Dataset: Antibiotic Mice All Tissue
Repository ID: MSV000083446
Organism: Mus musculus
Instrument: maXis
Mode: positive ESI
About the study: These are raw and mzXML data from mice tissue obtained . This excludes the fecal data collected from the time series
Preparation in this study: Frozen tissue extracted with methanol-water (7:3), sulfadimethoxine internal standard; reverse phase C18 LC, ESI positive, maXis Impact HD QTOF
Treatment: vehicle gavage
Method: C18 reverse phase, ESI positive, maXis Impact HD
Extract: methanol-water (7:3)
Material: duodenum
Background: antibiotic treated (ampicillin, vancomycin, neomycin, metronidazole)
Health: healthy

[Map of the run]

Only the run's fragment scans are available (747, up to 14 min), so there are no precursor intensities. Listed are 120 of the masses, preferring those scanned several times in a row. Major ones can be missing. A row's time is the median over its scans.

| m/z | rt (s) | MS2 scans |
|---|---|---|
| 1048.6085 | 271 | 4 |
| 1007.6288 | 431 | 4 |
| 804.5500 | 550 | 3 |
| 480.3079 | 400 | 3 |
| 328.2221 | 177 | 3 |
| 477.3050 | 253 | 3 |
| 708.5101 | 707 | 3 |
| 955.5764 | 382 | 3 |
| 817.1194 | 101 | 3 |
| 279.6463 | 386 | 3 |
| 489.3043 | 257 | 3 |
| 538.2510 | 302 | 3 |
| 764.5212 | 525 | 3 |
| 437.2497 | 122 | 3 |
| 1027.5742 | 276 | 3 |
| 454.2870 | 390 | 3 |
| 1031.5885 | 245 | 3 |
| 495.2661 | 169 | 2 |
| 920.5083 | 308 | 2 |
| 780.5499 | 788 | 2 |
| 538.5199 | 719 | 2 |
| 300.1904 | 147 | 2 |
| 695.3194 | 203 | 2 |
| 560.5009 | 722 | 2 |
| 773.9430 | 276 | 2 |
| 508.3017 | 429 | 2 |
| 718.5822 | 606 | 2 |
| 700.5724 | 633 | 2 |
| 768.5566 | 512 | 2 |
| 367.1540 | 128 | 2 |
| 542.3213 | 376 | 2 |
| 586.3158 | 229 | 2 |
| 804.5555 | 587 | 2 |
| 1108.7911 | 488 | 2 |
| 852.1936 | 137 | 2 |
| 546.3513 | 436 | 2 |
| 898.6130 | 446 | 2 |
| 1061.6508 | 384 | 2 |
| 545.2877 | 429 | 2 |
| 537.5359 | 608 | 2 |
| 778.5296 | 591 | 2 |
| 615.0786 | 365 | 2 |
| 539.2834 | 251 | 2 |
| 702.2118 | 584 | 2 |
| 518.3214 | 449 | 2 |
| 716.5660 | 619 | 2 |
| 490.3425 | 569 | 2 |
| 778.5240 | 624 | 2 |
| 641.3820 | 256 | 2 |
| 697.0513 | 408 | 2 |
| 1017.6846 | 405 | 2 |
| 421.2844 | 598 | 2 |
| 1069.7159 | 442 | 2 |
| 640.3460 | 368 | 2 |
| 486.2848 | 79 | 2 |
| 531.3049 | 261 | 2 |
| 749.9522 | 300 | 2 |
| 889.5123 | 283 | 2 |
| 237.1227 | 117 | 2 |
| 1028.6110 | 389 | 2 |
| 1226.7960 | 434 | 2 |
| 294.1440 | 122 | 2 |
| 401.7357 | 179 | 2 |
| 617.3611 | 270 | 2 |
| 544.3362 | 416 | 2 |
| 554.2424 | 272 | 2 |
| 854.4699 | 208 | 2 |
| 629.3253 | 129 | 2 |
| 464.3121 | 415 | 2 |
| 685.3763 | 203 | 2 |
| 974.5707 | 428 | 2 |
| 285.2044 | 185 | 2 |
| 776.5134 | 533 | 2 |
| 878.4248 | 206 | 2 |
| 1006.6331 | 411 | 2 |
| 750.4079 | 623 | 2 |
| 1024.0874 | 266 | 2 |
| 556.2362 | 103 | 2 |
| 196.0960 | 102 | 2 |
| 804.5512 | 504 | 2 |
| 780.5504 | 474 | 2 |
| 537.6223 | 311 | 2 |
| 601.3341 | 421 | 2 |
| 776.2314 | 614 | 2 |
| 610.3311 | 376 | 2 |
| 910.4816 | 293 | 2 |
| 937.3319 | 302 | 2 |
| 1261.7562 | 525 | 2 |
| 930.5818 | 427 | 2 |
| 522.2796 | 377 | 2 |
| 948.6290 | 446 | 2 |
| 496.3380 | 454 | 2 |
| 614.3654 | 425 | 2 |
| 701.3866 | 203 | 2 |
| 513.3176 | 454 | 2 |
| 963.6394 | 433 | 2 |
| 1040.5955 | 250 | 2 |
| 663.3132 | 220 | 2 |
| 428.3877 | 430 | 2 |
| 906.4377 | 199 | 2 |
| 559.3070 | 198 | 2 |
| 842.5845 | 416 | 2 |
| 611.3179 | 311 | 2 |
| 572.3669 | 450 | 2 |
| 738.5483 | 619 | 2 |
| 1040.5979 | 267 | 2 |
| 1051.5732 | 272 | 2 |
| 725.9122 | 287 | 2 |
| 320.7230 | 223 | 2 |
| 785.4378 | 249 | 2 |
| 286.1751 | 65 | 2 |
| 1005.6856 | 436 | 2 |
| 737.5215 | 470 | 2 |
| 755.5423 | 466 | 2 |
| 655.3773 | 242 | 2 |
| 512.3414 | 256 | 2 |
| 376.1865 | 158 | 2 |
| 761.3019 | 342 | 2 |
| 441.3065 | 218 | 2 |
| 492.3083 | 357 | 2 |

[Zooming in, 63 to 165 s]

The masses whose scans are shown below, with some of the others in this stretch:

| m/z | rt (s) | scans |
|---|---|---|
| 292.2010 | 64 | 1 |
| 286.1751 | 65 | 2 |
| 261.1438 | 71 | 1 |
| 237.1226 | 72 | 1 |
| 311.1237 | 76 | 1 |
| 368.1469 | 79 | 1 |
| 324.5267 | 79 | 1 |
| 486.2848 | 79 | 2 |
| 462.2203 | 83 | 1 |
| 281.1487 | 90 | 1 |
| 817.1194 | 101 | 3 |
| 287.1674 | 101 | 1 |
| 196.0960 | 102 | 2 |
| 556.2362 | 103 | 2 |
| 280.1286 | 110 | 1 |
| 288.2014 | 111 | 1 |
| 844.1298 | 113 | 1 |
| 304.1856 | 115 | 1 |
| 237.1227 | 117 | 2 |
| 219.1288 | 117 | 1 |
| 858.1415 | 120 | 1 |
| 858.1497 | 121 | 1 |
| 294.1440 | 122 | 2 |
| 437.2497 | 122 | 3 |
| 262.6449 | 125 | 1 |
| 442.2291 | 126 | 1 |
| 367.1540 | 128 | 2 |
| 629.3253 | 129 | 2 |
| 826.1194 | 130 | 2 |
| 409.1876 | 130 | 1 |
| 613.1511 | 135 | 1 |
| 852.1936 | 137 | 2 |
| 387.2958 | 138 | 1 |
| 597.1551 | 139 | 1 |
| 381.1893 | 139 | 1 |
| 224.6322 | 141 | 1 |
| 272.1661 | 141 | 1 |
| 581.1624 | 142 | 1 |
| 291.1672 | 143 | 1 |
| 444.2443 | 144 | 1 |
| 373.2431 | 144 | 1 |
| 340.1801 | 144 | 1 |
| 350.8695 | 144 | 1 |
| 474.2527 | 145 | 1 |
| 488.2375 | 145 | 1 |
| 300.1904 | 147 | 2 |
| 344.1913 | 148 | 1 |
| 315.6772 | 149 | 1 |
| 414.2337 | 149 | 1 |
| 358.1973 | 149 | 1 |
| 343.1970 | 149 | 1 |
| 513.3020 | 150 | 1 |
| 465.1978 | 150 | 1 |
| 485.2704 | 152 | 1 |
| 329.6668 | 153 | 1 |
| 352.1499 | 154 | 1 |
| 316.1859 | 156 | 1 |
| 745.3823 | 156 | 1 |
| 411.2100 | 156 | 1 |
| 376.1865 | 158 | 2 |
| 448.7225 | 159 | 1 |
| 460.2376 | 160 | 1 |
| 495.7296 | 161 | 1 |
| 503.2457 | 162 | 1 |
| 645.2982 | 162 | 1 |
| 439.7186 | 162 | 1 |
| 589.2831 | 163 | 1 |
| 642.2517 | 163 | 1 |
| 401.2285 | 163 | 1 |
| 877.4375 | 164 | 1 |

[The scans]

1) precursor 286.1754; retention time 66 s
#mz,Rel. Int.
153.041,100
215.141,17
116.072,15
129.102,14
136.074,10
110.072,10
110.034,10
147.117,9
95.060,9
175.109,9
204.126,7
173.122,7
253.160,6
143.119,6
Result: Fragments with one fitting formula: 110.034 C4H4N3O+, 95.060 C5H7N2+.

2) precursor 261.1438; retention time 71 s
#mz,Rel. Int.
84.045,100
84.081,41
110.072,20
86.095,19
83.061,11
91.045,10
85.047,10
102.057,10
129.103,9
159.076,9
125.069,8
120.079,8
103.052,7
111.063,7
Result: Likely formula C11H20N2O5 ([M+H]+, ion C11H21N2O5+). Estimated probability 0.92. Likely class: Carboxylic acids and derivatives.
Possible structures for C11H20N2O5 [M+H]+ (probability): Glu-Leu, CC(C)CC(NC(=O)C(N)CCC(=O)O)C(=O)O 0.06 | glutamylisoleucine, CCC(C)C(NC(=O)C(N)CCC(=O)O)C(=O)O 0.04 | none of these 0.90
Peaks: 83.061 = C4H7N2+ | 84.045 = C4H6NO+ | 84.081 = C5H10N+ | 86.095 = C5H12N+ | 129.103 = C6H13N2O+ | 159.076 = C6H11N2O3+

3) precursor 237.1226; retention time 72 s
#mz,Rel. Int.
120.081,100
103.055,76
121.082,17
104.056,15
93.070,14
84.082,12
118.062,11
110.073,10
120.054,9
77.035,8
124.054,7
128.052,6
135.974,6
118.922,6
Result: Likely formula C12H16N2O3 ([M+H]+, ion C12H17N2O3+). Estimated probability 0.91. Likely class: Carboxylic acids and derivatives.
Peaks: 93.070 = C7H9+ | 103.055 = C8H7+ | 120.081 = C8H10N+

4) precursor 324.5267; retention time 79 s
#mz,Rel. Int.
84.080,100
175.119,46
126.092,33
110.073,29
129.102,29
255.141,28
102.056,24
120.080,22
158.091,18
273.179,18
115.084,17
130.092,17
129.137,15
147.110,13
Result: Fragments with one fitting formula: 120.080 C8H10N+, 84.080 C5H10N+.

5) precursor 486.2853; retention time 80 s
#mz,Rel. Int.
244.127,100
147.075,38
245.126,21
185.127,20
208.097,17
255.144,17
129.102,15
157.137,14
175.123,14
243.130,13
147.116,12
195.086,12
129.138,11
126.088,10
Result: Fragments with one fitting formula: 147.116 C11H15+, 147.075 C5H11N2O3+, 129.138 C7H17N2+, 129.102 C6H13N2O+.

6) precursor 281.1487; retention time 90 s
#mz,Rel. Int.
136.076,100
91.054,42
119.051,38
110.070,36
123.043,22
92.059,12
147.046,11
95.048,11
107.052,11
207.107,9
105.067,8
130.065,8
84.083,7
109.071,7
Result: Likely formula C14H20N2O4 ([M+H]+, ion C14H21N2O4+). Estimated probability 0.94. Likely class: Carboxylic acids and derivatives.
Peaks: 91.054 = C7H7+ | 95.048 = C6H7O+ | 123.043 = C7H7O2+ | 130.065 = C9H8N+ | 136.076 = C8H10NO+

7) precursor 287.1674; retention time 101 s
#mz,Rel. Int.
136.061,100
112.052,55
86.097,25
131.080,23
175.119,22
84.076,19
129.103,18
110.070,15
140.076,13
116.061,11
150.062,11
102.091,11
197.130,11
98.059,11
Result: Fragments with one fitting formula: 131.080 C5H11N2O2+, 102.091 C5H12NO+, 86.097 C5H12N+.

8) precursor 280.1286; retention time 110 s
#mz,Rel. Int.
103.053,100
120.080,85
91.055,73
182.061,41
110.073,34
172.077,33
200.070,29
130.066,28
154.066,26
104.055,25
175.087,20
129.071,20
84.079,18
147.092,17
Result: Fragments with one fitting formula: 120.080 C8H10N+, 103.053 C8H7+.

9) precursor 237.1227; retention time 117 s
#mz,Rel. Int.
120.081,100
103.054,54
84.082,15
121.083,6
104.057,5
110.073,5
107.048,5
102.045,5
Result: The ion is C12H17N2O3+. Estimated probability 0.99. Likely class: Carboxylic acids and derivatives.
Peaks: 103.054 = C8H7+ | 107.048 = C7H7O+ | 120.081 = C8H10N+

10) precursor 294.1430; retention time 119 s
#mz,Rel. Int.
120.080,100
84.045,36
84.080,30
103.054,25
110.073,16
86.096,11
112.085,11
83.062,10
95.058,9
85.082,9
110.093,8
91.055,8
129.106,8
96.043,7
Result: Tentative composition C14H20N3O4+. Estimated probability 0.56.
Possible structures for C14H19N3O4 [M+H]+ (probability): Phe-Gln, NC(=O)CCC(NC(=O)C(N)Cc1ccccc1)C(=O)O 0.07 | Gln-Phe, NC(=O)CCC(N)C(=O)NC(Cc1ccccc1)C(=O)O 0.05 | none of these 0.88
Peaks: 84.045 = C4H6NO+ | 84.080 = C5H10N+ | 86.096 = C5H12N+ | 91.055 = C7H7+ | 96.043 = C5H6NO+ | 103.054 = C8H7+ | 120.080 = C8H10N+

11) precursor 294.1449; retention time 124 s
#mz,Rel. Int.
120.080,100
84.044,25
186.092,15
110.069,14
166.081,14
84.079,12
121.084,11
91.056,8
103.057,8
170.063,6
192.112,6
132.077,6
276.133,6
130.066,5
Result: Likely formula C14H19N3O4 ([M+H]+, ion C14H20N3O4+). Estimated probability 0.98. Likely class: Carboxylic acids and derivatives.
Possible structures for C14H19N3O4 [M+H]+ (probability): Gln-Phe, NC(=O)CCC(N)C(=O)NC(Cc1ccccc1)C(=O)O 0.45 | NC(=O)C(Cc1ccccc1)NC(=O)CCC(N)C(=O)O 0.17 | NC(=O)C(N)CCC(=O)NC(Cc1ccccc1)C(=O)O (in silico) 0.03 | none of these 0.35
Peaks: 84.044 = C4H6NO+ | 120.080 = C8H10N+ | 130.066 = C9H8N+ | 132.077 = C4H10N3O2+ | 166.081 = C4H12N3O4+ | 192.112 = C10H14N3O+ | 276.133 = C14H18N3O3+ loss of H2O

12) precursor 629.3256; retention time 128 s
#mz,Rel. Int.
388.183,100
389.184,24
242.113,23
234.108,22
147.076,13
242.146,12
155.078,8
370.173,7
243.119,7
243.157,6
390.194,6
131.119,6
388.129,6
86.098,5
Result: Likely formula C26H44N8O10 ([M+H]+, ion C26H45N8O10+). Estimated probability 0.74.
Peaks: 147.076 = C5H11N2O3+ | 242.146 = C6H20N5O5+ | 390.194 = C10H28N7O9+

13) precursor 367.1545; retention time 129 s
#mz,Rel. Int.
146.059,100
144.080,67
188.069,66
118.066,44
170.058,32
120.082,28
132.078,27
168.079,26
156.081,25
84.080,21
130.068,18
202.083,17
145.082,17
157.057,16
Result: Fragments with one fitting formula: 156.081 C11H10N+, 144.080 C10H10N+, 118.066 C8H8N+, 84.080 C5H10N+.

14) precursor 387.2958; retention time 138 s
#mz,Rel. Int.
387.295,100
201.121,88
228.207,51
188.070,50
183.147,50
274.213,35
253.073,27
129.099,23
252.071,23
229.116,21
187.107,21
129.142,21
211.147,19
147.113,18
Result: Unassigned.

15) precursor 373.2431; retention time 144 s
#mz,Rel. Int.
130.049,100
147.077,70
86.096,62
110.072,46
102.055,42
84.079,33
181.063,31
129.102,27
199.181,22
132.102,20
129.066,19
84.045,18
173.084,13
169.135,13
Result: Tentative composition C17H33N4O5+. Estimated probability 0.59.
Possible structures for C17H32N4O5 [M+H]+ (probability): Ile-Ile-Gln, CCC(C)C(N)C(=O)NC(C(=O)NC(CCC(N)=O)C(=O)O)C(C)CC 0.23 | Leu-Ile-Gln, CCC(C)C(NC(=O)C(N)CC(C)C)C(=O)NC(CCC(N)=O)C(=O)O 0.08 | Ile-Leu-Gln, CCC(C)C(N)C(=O)NC(CC(C)C)C(=O)NC(CCC(N)=O)C(=O)O 0.06 | Gln-Ile-Leu, CCC(C)C(NC(=O)C(N)CCC(N)=O)C(=O)NC(CC(C)C)C(=O)O 0.03 | Leu-Leu-Gln, CC(C)CC(N)C(=O)NC(CC(C)C)C(=O)NC(CCC(N)=O)C(=O)O 0.03 | none of these 0.57
Peaks: 84.045 = C4H6NO+ | 86.096 = C5H12N+ | 102.055 = C4H8NO2+ | 129.066 = C5H9N2O2+ | 129.102 = C6H13N2O+ | 130.049 = C5H8NO3+ | 132.102 = C6H14NO2+ | 181.063 = C11H7N3+•

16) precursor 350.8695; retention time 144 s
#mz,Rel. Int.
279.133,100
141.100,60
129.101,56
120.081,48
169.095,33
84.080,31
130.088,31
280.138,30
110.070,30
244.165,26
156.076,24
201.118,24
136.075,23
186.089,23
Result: Fragments with one fitting formula: 120.081 C8H10N+, 110.070 C5H8N3+, 84.080 C5H10N+.

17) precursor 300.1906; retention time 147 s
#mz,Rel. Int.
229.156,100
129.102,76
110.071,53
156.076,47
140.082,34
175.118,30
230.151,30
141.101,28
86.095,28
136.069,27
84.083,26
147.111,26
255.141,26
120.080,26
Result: Tentative composition C14H26N3O4+. Estimated probability 0.52.
Peaks: 86.095 = C5H12N+ | 110.071 = C5H8N3+ | 120.080 = C8H10N+ | 129.102 = C6H13N2O+ | 141.101 = C7H13N2O+ | 147.111 = C6H15N2O2+ | 156.076 = C6H10N3O2+ | 229.156 = C14H19N3+•

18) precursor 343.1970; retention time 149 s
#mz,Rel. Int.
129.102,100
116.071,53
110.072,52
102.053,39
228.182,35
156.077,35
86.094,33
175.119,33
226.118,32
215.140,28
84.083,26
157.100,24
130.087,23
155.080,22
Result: Likely formula C15H26N4O5 ([M+H]+, ion C15H27N4O5+). A better scan would help confirm this. Estimated probability 0.89.
Peaks: 110.072 = C5H8N3+ | 116.071 = C5H10NO2+ | 129.102 = C6H13N2O+ | 156.077 = C6H10N3O2+ | 157.100 = C12H13+ | 175.119 = C6H15N4O2+ | 215.140 = C10H19N2O3+ | 226.118 = C10H16N3O3+

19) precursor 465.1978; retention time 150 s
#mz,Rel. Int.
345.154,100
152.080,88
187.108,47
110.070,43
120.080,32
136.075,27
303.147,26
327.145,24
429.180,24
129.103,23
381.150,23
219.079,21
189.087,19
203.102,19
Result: Neutral losses: C6H10O5 to 303.147. Fragments with one fitting formula: 129.103 C6H13N2O+, 120.080 C8H10N+, 110.070 C5H8N3+.

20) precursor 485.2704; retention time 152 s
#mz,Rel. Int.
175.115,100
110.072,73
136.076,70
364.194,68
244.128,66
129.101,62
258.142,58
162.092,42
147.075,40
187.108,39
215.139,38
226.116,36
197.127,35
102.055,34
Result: Fragments with one fitting formula: 136.076 C8H10NO+, 102.055 C4H8NO2+.

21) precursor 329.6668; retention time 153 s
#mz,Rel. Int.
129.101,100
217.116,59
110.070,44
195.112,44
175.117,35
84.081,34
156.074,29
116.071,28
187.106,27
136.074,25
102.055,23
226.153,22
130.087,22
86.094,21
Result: Fragments with one fitting formula: 116.071 C5H10NO2+, 110.070 C5H8N3+, 102.055 C4H8NO2+, 84.081 C5H10N+.

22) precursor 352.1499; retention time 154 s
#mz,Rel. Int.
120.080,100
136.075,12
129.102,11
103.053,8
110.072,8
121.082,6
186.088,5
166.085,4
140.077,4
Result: Likely formula C16H21N3O6 ([M+H]+, ion C16H22N3O6+). A better scan would help confirm this. Estimated probability 0.77.
Possible structures for C16H21N3O6 [M+H]+ (probability): Glu-Gly-Phe, NC(CCC(=O)O)C(=O)NCC(=O)NC(Cc1ccccc1)C(=O)O 0.15 | Gly-Glu-Phe, NCC(=O)NC(CCC(=O)O)C(=O)NC(Cc1ccccc1)C(=O)O 0.08 | Glu-Phe-Gly, NC(CCC(=O)O)C(=O)NC(Cc1ccccc1)C(=O)NCC(=O)O 0.04 | Phe-Gly-Glu, NC(Cc1ccccc1)C(=O)NCC(=O)NC(CCC(=O)O)C(=O)O 0.03 | none of these 0.70
Peaks: 103.053 = C8H7+ | 120.080 = C8H10N+ | 129.102 = C6H13N2O+ | 136.075 = C8H10NO+ | 166.085 = C9H12NO2+

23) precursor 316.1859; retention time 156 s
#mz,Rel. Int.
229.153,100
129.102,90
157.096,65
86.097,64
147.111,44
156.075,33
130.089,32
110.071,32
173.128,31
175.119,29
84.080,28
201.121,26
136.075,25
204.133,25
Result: Likely formula C14H25N3O5 ([M+H]+, ion C14H26N3O5+). Estimated probability 0.87.
Peaks: 84.080 = C5H10N+ | 86.097 = C5H12N+ | 110.071 = C5H8N3+ | 129.102 = C6H13N2O+ | 136.075 = C8H10NO+ | 147.111 = C6H15N2O2+ | 157.096 = C7H13N2O2+ | 173.128 = C8H17N2O2+ | 204.133 = C8H18N3O3+ | 229.153 = C11H21N2O3+ loss of C3H5NO2

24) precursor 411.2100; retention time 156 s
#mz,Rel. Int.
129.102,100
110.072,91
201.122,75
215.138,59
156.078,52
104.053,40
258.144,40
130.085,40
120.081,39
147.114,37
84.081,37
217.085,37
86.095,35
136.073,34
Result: Fragments with one fitting formula: 129.102 C6H13N2O+, 120.081 C8H10N+, 84.081 C5H10N+. Formula candidates: C19H28N6NaO3+, score 0.34.

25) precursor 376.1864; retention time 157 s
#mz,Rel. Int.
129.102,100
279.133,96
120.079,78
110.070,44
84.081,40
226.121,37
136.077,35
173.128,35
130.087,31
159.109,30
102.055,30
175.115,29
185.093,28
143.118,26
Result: Fragments with one fitting formula: 143.118 C7H15N2O+, 129.102 C6H13N2O+, 110.070 C5H8N3+, 102.055 C4H8NO2+, 84.081 C5H10N+.

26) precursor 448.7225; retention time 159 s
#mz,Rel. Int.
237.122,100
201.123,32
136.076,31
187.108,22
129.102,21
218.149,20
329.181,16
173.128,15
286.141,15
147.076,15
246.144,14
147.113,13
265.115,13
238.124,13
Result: Fragments with one fitting formula: 136.076 C8H10NO+.

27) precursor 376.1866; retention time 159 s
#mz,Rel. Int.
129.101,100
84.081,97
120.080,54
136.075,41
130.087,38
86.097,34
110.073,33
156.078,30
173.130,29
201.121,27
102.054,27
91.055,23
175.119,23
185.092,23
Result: Fragments with one fitting formula: 130.087 C6H12NO2+, 120.080 C8H10N+, 102.054 C4H8NO2+, 86.097 C5H12N+, 84.081 C5H10N+.

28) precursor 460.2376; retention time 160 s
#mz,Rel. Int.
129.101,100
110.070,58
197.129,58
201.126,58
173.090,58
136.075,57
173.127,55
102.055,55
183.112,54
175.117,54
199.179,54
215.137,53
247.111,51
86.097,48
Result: Tentative composition C19H34N5O8+. A better scan would help confirm this. Estimated probability 0.65.
Peaks: 86.097 = C5H12N+ | 102.055 = C4H8NO2+ | 129.101 = C6H13N2O+ | 136.075 = C8H10NO+ | 183.112 = C9H15N2O2+ | 197.129 = C10H17N2O2+ | 199.179 = C11H23N2O+ | 201.126 = C14H17O+ | 215.137 = C10H19N2O3+

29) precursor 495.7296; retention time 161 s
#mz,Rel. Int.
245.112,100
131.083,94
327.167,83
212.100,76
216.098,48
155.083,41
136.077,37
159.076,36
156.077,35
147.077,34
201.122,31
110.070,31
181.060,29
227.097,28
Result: Fragments with one fitting formula: 159.076 C6H11N2O3+.

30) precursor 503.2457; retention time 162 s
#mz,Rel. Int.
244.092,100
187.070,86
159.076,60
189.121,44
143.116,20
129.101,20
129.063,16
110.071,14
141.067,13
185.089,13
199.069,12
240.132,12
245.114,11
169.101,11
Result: Fragments with one fitting formula: 169.101 C13H13+, 110.071 C5H8N3+.

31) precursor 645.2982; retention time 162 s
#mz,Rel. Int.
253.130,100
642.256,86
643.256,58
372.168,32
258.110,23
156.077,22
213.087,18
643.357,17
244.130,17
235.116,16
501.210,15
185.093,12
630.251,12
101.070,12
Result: Fragments with one fitting formula: 101.070 C4H9N2O+.

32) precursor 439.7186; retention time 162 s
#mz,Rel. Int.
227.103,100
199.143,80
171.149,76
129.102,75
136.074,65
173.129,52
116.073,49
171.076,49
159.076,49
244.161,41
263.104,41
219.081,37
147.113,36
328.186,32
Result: Fragments with one fitting formula: 171.149 C9H19N2O+.

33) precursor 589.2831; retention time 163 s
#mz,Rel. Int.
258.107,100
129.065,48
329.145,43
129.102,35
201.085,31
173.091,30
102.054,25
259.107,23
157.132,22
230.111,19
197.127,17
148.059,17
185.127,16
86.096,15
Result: Likely formula C24H40N6O11 ([M+H]+, ion C24H41N6O11+). Estimated probability 0.92.
Peaks: 86.096 = C5H12N+ | 102.054 = C4H8NO2+ | 129.065 = C5H9N2O2+ | 129.102 = C6H13N2O+ | 157.132 = C8H17N2O+ | 173.091 = C7H13N2O3+ | 185.127 = C9H17N2O2+ | 197.127 = C10H17N2O2+ | 201.085 = C8H13N2O4+ | 258.107 = C10H16N3O5+ | 259.107 = C14H15N2O3+

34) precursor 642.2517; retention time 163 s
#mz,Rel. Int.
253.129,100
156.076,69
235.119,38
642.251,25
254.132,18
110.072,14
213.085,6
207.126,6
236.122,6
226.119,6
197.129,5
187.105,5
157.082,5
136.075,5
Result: The ion is C29H36N7O10+. Estimated probability 0.99. Likely class: Polypeptides.
Peaks: 136.075 = C8H10NO+ | 156.076 = C6H10N3O2+ | 213.085 = C9H13N2O4+ | 642.251 = C29H36N7O10+ (precursor)

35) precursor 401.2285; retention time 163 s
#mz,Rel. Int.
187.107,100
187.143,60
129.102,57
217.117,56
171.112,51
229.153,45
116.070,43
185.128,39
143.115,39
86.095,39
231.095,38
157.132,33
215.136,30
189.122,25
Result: Fragments with one fitting formula: 116.070 C5H10NO2+.

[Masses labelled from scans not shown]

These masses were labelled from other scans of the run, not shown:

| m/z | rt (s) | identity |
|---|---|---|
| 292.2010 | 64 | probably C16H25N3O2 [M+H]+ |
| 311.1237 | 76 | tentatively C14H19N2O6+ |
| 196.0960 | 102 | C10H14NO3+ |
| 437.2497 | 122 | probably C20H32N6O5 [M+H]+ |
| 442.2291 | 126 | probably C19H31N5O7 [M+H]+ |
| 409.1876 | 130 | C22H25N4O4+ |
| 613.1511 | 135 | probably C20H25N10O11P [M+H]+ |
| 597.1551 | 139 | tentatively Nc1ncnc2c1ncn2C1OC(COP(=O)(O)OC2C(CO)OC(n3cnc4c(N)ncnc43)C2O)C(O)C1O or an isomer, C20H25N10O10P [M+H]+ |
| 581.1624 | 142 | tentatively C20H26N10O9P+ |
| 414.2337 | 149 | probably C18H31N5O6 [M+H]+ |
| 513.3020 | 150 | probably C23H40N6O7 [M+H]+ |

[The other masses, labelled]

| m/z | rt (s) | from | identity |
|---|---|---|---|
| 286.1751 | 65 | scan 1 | unlabelled |
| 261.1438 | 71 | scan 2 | probably C11H20N2O5 [M+H]+ |
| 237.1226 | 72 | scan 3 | probably C12H16N2O3 [M+H]+ |
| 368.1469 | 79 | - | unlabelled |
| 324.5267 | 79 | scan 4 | unlabelled |
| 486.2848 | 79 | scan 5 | unlabelled |
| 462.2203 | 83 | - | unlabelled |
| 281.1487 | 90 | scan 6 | probably C14H20N2O4 [M+H]+ |
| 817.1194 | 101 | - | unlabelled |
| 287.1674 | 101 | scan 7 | unlabelled |
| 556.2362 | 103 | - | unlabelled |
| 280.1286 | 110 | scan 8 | unlabelled |
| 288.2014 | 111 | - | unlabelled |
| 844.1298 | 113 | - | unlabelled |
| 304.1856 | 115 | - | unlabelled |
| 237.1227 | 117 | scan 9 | C12H17N2O3+ |
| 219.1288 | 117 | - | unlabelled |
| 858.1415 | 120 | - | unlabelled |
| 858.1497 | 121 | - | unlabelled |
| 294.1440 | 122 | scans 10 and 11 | probably C14H19N3O4 [M+H]+ |
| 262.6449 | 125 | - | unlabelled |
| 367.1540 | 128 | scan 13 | unlabelled |
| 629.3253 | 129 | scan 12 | probably C26H44N8O10 [M+H]+ |
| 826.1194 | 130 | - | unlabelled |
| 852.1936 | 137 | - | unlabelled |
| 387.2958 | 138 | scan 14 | unlabelled |
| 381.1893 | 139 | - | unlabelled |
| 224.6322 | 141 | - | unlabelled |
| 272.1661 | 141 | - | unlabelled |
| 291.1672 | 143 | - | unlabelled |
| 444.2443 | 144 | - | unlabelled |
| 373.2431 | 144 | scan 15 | tentatively C17H33N4O5+ |
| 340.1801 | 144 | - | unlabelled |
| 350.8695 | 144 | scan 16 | unlabelled |
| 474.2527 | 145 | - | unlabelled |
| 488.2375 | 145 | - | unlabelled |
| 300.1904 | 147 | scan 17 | tentatively C14H26N3O4+ |
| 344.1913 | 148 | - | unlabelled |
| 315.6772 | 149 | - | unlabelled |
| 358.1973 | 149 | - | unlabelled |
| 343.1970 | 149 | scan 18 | probably C15H26N4O5 [M+H]+ |
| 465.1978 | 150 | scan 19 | unlabelled |
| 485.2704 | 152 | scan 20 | unlabelled |
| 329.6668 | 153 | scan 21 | unlabelled |
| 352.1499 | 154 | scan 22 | probably C16H21N3O6 [M+H]+ |
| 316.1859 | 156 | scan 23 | probably C14H25N3O5 [M+H]+ |
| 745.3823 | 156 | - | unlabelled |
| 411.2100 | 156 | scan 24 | unlabelled |
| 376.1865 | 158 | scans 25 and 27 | unlabelled |
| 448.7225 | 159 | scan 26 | unlabelled |
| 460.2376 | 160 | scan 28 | tentatively C19H34N5O8+ |
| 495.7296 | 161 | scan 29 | unlabelled |
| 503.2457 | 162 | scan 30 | unlabelled |
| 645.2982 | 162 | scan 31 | unlabelled |
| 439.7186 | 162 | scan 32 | unlabelled |
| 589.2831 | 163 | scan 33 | probably C24H40N6O11 [M+H]+ |
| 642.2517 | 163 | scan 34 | C29H36N7O10+ |
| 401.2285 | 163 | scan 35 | unlabelled |
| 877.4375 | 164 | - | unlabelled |